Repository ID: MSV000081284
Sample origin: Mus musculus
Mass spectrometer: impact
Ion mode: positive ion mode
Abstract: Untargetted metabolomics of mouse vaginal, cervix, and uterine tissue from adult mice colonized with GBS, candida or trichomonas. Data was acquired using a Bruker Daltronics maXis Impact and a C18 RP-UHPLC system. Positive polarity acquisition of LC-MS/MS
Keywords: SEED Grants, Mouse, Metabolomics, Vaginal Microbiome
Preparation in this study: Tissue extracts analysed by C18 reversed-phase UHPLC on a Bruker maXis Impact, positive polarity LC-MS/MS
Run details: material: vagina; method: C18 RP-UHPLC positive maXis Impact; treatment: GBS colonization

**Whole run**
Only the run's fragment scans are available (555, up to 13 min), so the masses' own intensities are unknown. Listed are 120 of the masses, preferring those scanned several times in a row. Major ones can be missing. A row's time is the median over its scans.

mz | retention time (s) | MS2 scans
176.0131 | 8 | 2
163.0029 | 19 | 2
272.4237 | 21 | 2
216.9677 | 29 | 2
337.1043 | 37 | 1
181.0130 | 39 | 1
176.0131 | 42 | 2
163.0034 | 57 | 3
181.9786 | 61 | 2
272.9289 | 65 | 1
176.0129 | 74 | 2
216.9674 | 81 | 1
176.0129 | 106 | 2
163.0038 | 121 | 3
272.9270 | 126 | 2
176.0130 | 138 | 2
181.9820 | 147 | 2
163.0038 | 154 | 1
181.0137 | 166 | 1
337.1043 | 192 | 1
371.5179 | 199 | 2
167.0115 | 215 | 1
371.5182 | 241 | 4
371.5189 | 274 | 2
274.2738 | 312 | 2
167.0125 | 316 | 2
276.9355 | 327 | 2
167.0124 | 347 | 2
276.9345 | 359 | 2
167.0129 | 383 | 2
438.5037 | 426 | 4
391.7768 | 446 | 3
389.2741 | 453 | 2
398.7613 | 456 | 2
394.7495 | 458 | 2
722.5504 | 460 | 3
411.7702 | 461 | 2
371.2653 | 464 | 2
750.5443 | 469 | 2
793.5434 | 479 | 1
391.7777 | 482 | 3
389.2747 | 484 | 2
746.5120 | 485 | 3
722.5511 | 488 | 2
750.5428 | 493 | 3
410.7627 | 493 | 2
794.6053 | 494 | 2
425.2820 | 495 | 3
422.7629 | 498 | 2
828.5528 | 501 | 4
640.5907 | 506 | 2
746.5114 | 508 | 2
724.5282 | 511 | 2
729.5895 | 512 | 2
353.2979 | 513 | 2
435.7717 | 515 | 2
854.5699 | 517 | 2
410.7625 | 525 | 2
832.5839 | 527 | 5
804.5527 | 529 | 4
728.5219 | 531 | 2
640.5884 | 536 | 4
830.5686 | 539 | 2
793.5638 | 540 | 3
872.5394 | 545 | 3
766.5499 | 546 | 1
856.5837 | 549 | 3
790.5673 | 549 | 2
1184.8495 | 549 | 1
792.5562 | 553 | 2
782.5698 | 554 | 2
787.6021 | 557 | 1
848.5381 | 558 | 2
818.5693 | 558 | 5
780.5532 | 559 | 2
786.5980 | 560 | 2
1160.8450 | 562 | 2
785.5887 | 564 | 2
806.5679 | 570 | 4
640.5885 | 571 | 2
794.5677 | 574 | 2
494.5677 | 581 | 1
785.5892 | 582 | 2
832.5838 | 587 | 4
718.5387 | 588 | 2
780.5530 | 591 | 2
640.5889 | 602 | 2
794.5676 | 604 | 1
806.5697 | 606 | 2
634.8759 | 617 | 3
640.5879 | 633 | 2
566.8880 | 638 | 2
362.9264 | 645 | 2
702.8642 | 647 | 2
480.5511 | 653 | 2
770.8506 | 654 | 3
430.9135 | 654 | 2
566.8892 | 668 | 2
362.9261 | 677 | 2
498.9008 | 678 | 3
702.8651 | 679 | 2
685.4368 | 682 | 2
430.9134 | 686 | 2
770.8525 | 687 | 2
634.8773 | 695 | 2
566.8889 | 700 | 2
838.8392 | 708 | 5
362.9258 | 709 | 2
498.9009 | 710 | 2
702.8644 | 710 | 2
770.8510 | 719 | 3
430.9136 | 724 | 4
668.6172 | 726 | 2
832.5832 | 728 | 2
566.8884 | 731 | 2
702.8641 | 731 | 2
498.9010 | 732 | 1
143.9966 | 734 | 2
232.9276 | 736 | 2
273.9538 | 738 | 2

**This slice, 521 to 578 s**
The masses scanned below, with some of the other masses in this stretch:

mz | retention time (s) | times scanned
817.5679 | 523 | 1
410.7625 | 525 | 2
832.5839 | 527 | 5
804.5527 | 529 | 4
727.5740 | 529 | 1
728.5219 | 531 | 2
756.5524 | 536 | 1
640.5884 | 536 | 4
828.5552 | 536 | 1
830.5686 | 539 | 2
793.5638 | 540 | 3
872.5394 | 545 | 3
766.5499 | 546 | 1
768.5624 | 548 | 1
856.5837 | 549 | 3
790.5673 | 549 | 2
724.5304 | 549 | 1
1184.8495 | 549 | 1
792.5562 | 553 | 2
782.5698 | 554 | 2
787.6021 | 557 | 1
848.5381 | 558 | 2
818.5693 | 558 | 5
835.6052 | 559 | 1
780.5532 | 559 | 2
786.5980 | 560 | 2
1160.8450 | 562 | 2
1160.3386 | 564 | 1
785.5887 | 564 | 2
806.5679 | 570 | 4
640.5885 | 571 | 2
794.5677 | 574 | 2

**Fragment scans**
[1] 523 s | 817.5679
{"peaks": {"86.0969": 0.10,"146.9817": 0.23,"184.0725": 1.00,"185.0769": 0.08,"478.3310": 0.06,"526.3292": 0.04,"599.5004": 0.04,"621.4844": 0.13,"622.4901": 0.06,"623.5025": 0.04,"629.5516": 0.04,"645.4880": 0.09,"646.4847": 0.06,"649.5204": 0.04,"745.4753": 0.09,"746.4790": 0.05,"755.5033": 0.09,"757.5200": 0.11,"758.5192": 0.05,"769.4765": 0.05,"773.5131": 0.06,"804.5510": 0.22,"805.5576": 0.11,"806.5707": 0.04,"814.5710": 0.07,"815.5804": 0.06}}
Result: Ion formula probably C43H82N2O10P+.
Peak assignments:
- m/z 86.0969 C5H12N+
- m/z 184.0725 C5H15NO4P+
- m/z 478.3310 C24H49NO6P+
- m/z 526.3292 C28H49NO6P+
- m/z 645.4880 C36H70O7P+ loss of C7H12N2O3
- m/z 646.4847 C35H69NO7P+ loss of C8H13NO3
- m/z 745.4753 C38H70N2O10P+ loss of C5H12
- m/z 755.5033 C40H72N2O9P+
- m/z 773.5131 C40H74N2O10P+ loss of C3H8

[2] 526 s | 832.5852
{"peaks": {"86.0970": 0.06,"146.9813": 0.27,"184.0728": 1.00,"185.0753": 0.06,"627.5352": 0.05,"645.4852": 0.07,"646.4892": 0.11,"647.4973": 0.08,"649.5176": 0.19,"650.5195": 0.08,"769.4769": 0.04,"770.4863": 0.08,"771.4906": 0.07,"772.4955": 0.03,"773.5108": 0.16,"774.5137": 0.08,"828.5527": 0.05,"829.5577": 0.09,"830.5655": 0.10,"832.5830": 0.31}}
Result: Ion formula probably C46H84NNaO8P+. Estimated probability 0.61. Class: Glycerophospholipids.
Peak assignments:
- m/z 86.0970 C5H12N+
- m/z 146.9813 C2H5NaO4P+
- m/z 773.5108 C43H75NaO8P+ loss of C3H9N
- m/z 832.5830 C46H84NNaO8P+ (precursor)

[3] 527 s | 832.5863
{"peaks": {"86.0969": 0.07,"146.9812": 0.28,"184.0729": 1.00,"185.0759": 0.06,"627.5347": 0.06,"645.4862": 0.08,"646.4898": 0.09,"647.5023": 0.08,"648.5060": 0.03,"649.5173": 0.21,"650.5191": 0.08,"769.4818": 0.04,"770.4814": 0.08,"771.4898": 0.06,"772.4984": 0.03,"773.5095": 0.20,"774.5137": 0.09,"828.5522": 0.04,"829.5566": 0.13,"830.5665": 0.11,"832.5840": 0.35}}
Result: Ion formula probably C46H84NNaO8P+. Estimated probability 0.61. Class: Glycerophospholipids.
Peak assignments:
- m/z 86.0969 C5H12N+
- m/z 146.9812 C2H5NaO4P+
- m/z 773.5095 C43H75NaO8P+ loss of C3H9N
- m/z 832.5840 C46H84NNaO8P+ (precursor)

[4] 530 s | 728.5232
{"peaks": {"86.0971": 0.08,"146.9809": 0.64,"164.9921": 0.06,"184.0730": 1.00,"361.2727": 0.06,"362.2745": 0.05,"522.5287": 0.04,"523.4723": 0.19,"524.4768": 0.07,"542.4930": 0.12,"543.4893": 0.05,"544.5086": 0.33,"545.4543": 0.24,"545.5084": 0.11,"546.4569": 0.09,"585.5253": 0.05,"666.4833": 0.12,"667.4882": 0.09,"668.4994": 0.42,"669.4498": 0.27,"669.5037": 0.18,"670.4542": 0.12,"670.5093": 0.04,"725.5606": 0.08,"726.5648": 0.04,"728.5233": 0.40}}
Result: Ion formula probably C38H76NNaO8P+. Estimated probability 0.75. Class: Glycerophospholipids.
Peak assignments:
- m/z 86.0971 C5H12N+
- m/z 146.9809 C2H5NaO4P+
- m/z 164.9921 C2H7NaO5P+
- m/z 543.4893 C33H68O3P+ loss of C5H8NNaO5
- m/z 545.5084 C33H70O3P+ loss of C5H6NNaO5
- m/z 668.4994 C36H72NNaO6P+ loss of C2H4O2
- m/z 669.4498 C35H67NaO8P+ loss of C3H9N
- m/z 728.5233 C38H76NNaO8P+ (precursor)

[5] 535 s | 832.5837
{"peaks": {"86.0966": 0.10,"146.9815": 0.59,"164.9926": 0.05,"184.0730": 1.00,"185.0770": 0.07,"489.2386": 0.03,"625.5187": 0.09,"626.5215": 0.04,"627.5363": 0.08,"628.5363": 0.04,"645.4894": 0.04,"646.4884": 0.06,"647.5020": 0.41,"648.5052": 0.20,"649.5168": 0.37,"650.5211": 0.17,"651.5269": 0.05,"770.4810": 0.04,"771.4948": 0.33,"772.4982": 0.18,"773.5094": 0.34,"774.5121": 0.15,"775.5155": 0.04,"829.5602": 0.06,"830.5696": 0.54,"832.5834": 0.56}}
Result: Likely the lipid PC 40:7 (C48H82NO8P, [M+H]+). A better scan would help confirm this. Estimated probability 0.79.
Peak assignments:
- m/z 86.0966 C5H12N+
- m/z 184.0730 C5H15NO4P+
- m/z 627.5363 C41H71O4+
- m/z 773.5094 C45H74O8P+ loss of C3H9N
- m/z 832.5834 C48H83NO8P+ (precursor)

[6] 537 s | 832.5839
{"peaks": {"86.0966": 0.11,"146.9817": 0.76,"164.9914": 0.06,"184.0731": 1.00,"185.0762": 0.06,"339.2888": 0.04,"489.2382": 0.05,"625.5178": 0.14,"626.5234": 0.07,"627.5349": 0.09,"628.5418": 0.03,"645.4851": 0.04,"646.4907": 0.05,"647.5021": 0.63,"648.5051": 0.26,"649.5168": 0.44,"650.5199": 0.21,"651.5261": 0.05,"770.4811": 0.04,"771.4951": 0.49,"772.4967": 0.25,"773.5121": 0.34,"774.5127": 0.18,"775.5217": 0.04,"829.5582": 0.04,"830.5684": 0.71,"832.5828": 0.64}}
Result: Likely the lipid PC 40:7 (C48H82NO8P, [M+H]+). A better scan would help confirm this. Estimated probability 0.77.
Peak assignments:
- m/z 86.0966 C5H12N+
- m/z 184.0731 C5H15NO4P+
- m/z 339.2888 C21H39O3+
- m/z 489.2382 C27H38O6P+
- m/z 627.5349 C41H71O4+
- m/z 773.5121 C45H74O8P+ loss of C3H9N
- m/z 774.5127 C44H73NO8P+ loss of C4H10
- m/z 832.5828 C48H83NO8P+ (precursor)

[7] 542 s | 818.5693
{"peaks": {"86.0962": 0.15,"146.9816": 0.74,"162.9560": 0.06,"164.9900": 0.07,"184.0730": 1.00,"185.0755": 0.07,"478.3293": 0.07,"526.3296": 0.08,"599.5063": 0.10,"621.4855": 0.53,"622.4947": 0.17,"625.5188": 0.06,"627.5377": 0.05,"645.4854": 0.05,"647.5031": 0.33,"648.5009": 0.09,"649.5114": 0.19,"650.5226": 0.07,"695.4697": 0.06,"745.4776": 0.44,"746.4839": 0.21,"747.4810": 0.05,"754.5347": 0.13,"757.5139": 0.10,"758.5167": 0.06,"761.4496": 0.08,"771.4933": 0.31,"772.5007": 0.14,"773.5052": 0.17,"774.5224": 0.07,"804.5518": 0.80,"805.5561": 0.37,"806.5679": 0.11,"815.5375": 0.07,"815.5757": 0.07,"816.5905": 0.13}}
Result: Ion formula probably C45H82NNaO8P+. Estimated probability 0.80. Class: Glycerophospholipids.
Peak assignments:
- m/z 86.0962 C5H12N+
- m/z 146.9816 C2H5NaO4P+
- m/z 599.5063 C39H67O4+
- m/z 650.5226 C37H74NNaO4P+ loss of C8H8O4
- m/z 695.4697 C39H68O8P+ loss of C6H14NNa
- m/z 745.4776 C41H71NaO8P+ loss of C4H11N
- m/z 757.5139 C43H75NaO7P+ loss of C2H7NO
- m/z 773.5052 C43H75NaO8P+ loss of C2H7N
- m/z 804.5518 C44H80NNaO8P+ loss of CH2

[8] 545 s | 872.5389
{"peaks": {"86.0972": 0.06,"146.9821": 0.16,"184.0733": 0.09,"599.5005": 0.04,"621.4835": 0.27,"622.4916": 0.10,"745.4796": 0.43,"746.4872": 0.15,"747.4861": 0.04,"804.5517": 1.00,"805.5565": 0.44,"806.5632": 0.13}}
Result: Ion formula probably C47H80NNaO10P+. This ion alone may not settle the call. Estimated probability 0.60.
Peak assignments:
- m/z 86.0972 C5H12N+
- m/z 146.9821 C2H5NaO4P+

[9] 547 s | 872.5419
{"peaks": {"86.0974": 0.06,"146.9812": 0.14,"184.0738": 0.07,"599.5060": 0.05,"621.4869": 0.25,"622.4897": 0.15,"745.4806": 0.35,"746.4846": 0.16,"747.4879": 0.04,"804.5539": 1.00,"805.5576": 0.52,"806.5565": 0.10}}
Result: Ion formula probably C47H80NNaO10P+. This ion alone may not settle the call. Estimated probability 0.60.
Peak assignments:
- m/z 86.0974 C5H12N+
- m/z 146.9812 C2H5NaO4P+
- m/z 805.5576 C46H80NO8P+•

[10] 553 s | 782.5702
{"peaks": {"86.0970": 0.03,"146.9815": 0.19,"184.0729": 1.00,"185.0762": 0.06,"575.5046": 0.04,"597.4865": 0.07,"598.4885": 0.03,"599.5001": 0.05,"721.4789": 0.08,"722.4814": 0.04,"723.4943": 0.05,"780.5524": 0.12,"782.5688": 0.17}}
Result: Ion formula probably C44H81NO8P+. Estimated probability 0.70. Class: Glycerophospholipids.
Peak assignments:
- m/z 184.0729 C5H15NO4P+
- m/z 575.5046 C37H67O4+
- m/z 723.4943 C41H72O8P+ loss of C3H9N
- m/z 782.5688 C44H81NO8P+ (precursor)

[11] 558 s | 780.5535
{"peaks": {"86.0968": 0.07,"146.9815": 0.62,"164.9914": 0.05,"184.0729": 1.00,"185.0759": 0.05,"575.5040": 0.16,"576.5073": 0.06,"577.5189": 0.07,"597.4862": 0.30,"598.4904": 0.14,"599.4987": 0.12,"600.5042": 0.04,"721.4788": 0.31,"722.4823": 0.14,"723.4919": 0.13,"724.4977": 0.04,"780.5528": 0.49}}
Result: Ion formula probably C42H80NNaO8P+. Estimated probability 0.62. Class: Glycerophospholipids.
Peak assignments:
- m/z 86.0968 C5H12N+
- m/z 146.9815 C2H5NaO4P+
- m/z 721.4788 C39H71NaO8P+ loss of C3H9N
- m/z 723.4919 C39H73NaO8P+ loss of C3H7N
- m/z 780.5528 C42H80NNaO8P+ (precursor)

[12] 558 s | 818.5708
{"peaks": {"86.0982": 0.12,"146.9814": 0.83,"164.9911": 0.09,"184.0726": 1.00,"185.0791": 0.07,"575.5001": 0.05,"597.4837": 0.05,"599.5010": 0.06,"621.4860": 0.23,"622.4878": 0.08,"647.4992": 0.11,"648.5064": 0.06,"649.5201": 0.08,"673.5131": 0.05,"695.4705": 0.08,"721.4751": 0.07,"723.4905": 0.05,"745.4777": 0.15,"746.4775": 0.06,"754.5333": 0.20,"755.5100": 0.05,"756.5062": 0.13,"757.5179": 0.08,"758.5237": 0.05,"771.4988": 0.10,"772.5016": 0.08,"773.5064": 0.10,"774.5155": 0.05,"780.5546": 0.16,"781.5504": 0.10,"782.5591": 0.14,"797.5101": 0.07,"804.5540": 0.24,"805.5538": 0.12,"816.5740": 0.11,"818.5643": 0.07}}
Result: Ion formula probably C45H82NNaO8P+. Estimated probability 0.80. Class: Glycerophospholipids.
Peak assignments:
- m/z 146.9814 C2H5NaO4P+
- m/z 185.0791 C7H14NaO4+
- m/z 648.5064 C37H72NNaO4P+ loss of C8H10O4
- m/z 695.4705 C39H68O8P+ loss of C6H14NNa
- m/z 721.4751 C39H71NaO8P+ loss of C6H11N
- m/z 723.4905 C39H73NaO8P+ loss of C6H9N
- m/z 745.4777 C41H71NaO8P+ loss of C4H11N
- m/z 746.4775 C40H70NNaO8P+ loss of C5H12
- m/z 754.5333 C40H78NNaO8P+ loss of C5H4
- m/z 757.5179 C43H75NaO7P+ loss of C2H7NO
- m/z 773.5064 C43H75NaO8P+ loss of C2H7N
- m/z 804.5540 C44H80NNaO8P+ loss of CH2
- m/z 818.5643 C45H82NNaO8P+ (precursor)

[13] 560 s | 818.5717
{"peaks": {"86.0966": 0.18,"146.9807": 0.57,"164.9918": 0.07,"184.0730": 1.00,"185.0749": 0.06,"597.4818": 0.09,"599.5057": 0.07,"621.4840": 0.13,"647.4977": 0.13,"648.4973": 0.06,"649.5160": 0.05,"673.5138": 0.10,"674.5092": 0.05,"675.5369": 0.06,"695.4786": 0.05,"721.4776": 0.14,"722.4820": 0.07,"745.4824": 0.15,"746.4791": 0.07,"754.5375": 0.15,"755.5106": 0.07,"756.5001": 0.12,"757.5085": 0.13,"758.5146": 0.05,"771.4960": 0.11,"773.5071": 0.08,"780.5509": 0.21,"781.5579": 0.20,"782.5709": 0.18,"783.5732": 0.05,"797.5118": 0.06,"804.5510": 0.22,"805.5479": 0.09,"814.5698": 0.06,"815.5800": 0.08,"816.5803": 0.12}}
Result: Ion formula probably C47H81NO8P+. Estimated probability 0.79. Class: Glycerophospholipids.
Peak assignments:
- m/z 86.0966 C5H12N+
- m/z 184.0730 C5H15NO4P+
- m/z 599.5057 C39H67O4+
- m/z 647.4977 C36H72O7P+ loss of C11H9NO
- m/z 721.4776 C41H70O8P+ loss of C6H11N
- m/z 745.4824 C43H70O8P+ loss of C4H11N
- m/z 746.4791 C42H69NO8P+ loss of C5H12
- m/z 754.5375 C42H77NO8P+ loss of C5H4
- m/z 756.5001 C44H71NO7P+
- m/z 757.5085 C44H72NO7P+•
- m/z 780.5509 C44H79NO8P+ loss of C3H2
- m/z 804.5510 C46H79NO8P+ loss of CH2

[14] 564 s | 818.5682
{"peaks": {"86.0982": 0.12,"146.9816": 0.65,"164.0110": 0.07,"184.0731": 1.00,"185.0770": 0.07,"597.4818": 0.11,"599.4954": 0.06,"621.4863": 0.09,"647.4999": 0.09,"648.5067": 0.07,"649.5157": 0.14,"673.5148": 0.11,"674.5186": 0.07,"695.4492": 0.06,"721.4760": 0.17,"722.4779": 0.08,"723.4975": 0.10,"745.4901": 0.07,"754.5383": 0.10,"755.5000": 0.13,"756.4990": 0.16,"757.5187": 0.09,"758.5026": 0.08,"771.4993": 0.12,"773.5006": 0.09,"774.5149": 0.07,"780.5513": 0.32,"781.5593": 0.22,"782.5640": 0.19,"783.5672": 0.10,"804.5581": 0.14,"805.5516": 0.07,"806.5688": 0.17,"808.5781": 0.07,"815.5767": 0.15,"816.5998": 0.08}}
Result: Ion formula probably C47H81NO8P+. Estimated probability 0.74. Class: Glycerophospholipids.
Peak assignments:
- m/z 164.0110 C4H7NO4P+
- m/z 184.0731 C5H15NO4P+
- m/z 674.5186 C44H68NO4+
- m/z 723.4975 C41H72O8P+ loss of C6H9N
- m/z 754.5383 C42H77NO8P+ loss of C5H4
- m/z 755.5000 C45H72O7P+
- m/z 756.4990 C44H71NO7P+
- m/z 757.5187 C45H74O7P+ loss of C2H7NO
- m/z 780.5513 C44H79NO8P+ loss of C3H2
- m/z 804.5581 C46H79NO8P+ loss of CH2

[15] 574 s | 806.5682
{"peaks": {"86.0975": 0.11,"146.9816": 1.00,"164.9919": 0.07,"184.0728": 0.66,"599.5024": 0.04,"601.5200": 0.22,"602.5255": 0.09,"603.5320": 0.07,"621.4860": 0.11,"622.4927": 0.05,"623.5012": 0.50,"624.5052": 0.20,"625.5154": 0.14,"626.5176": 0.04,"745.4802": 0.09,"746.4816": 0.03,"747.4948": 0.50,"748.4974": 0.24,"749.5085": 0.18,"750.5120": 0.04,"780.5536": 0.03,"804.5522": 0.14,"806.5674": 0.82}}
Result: Ion formula probably C44H82NNaO8P+. Estimated probability 0.74. Class: Glycerophospholipids.
Peak assignments:
- m/z 86.0975 C5H12N+
- m/z 146.9816 C2H5NaO4P+
- m/z 164.9919 C2H7NaO5P+
- m/z 747.4948 C41H73NaO8P+ loss of C3H9N
- m/z 749.5085 C41H75NaO8P+ loss of C3H7N
- m/z 806.5674 C44H82NNaO8P+ (precursor)

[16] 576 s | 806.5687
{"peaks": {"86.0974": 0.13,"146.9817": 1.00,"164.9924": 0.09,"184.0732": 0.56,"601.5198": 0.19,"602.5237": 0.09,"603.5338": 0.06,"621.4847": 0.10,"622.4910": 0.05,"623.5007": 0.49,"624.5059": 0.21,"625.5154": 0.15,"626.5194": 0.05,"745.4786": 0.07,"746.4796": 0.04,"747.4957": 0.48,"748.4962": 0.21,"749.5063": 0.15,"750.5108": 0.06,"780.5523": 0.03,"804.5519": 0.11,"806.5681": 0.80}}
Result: The ion is C46H81NO8P+. Estimated probability 0.95. Class: Glycerophospholipids.
Peak assignments:
- m/z 86.0974 C5H12N+
- m/z 184.0732 C5H15NO4P+
- m/z 601.5198 C39H69O4+
- m/z 603.5338 C39H71O4+
- m/z 747.4957 C43H72O8P+ loss of C3H9N
- m/z 806.5681 C46H81NO8P+ (precursor)

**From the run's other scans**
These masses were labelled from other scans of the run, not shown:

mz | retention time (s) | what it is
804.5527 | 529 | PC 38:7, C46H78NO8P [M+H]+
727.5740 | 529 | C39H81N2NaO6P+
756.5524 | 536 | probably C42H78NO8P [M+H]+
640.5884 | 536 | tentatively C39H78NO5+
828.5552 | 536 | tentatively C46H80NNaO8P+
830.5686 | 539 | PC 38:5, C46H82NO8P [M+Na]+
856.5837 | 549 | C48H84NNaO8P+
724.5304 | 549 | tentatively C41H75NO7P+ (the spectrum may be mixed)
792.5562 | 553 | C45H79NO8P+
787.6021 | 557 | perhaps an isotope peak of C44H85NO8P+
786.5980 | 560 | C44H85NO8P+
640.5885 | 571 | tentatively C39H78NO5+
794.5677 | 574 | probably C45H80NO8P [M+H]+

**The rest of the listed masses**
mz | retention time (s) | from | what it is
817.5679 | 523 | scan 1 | tentatively C43H82N2O10P+
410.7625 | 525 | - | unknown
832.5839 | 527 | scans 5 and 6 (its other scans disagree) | likely PC 40:7, C48H82NO8P [M+H]+
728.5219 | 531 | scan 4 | tentatively C38H76NNaO8P+
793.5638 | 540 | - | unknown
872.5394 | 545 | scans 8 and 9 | tentatively C47H80NNaO10P+
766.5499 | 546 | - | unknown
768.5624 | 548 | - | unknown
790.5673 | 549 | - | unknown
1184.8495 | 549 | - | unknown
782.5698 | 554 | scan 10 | tentatively C44H81NO8P+
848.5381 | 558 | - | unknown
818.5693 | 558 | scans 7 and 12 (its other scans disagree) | tentatively C45H82NNaO8P+
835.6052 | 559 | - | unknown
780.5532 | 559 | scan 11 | tentatively C42H80NNaO8P+
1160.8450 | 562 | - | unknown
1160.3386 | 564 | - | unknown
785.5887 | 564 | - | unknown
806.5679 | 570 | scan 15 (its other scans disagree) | tentatively C44H82NNaO8P+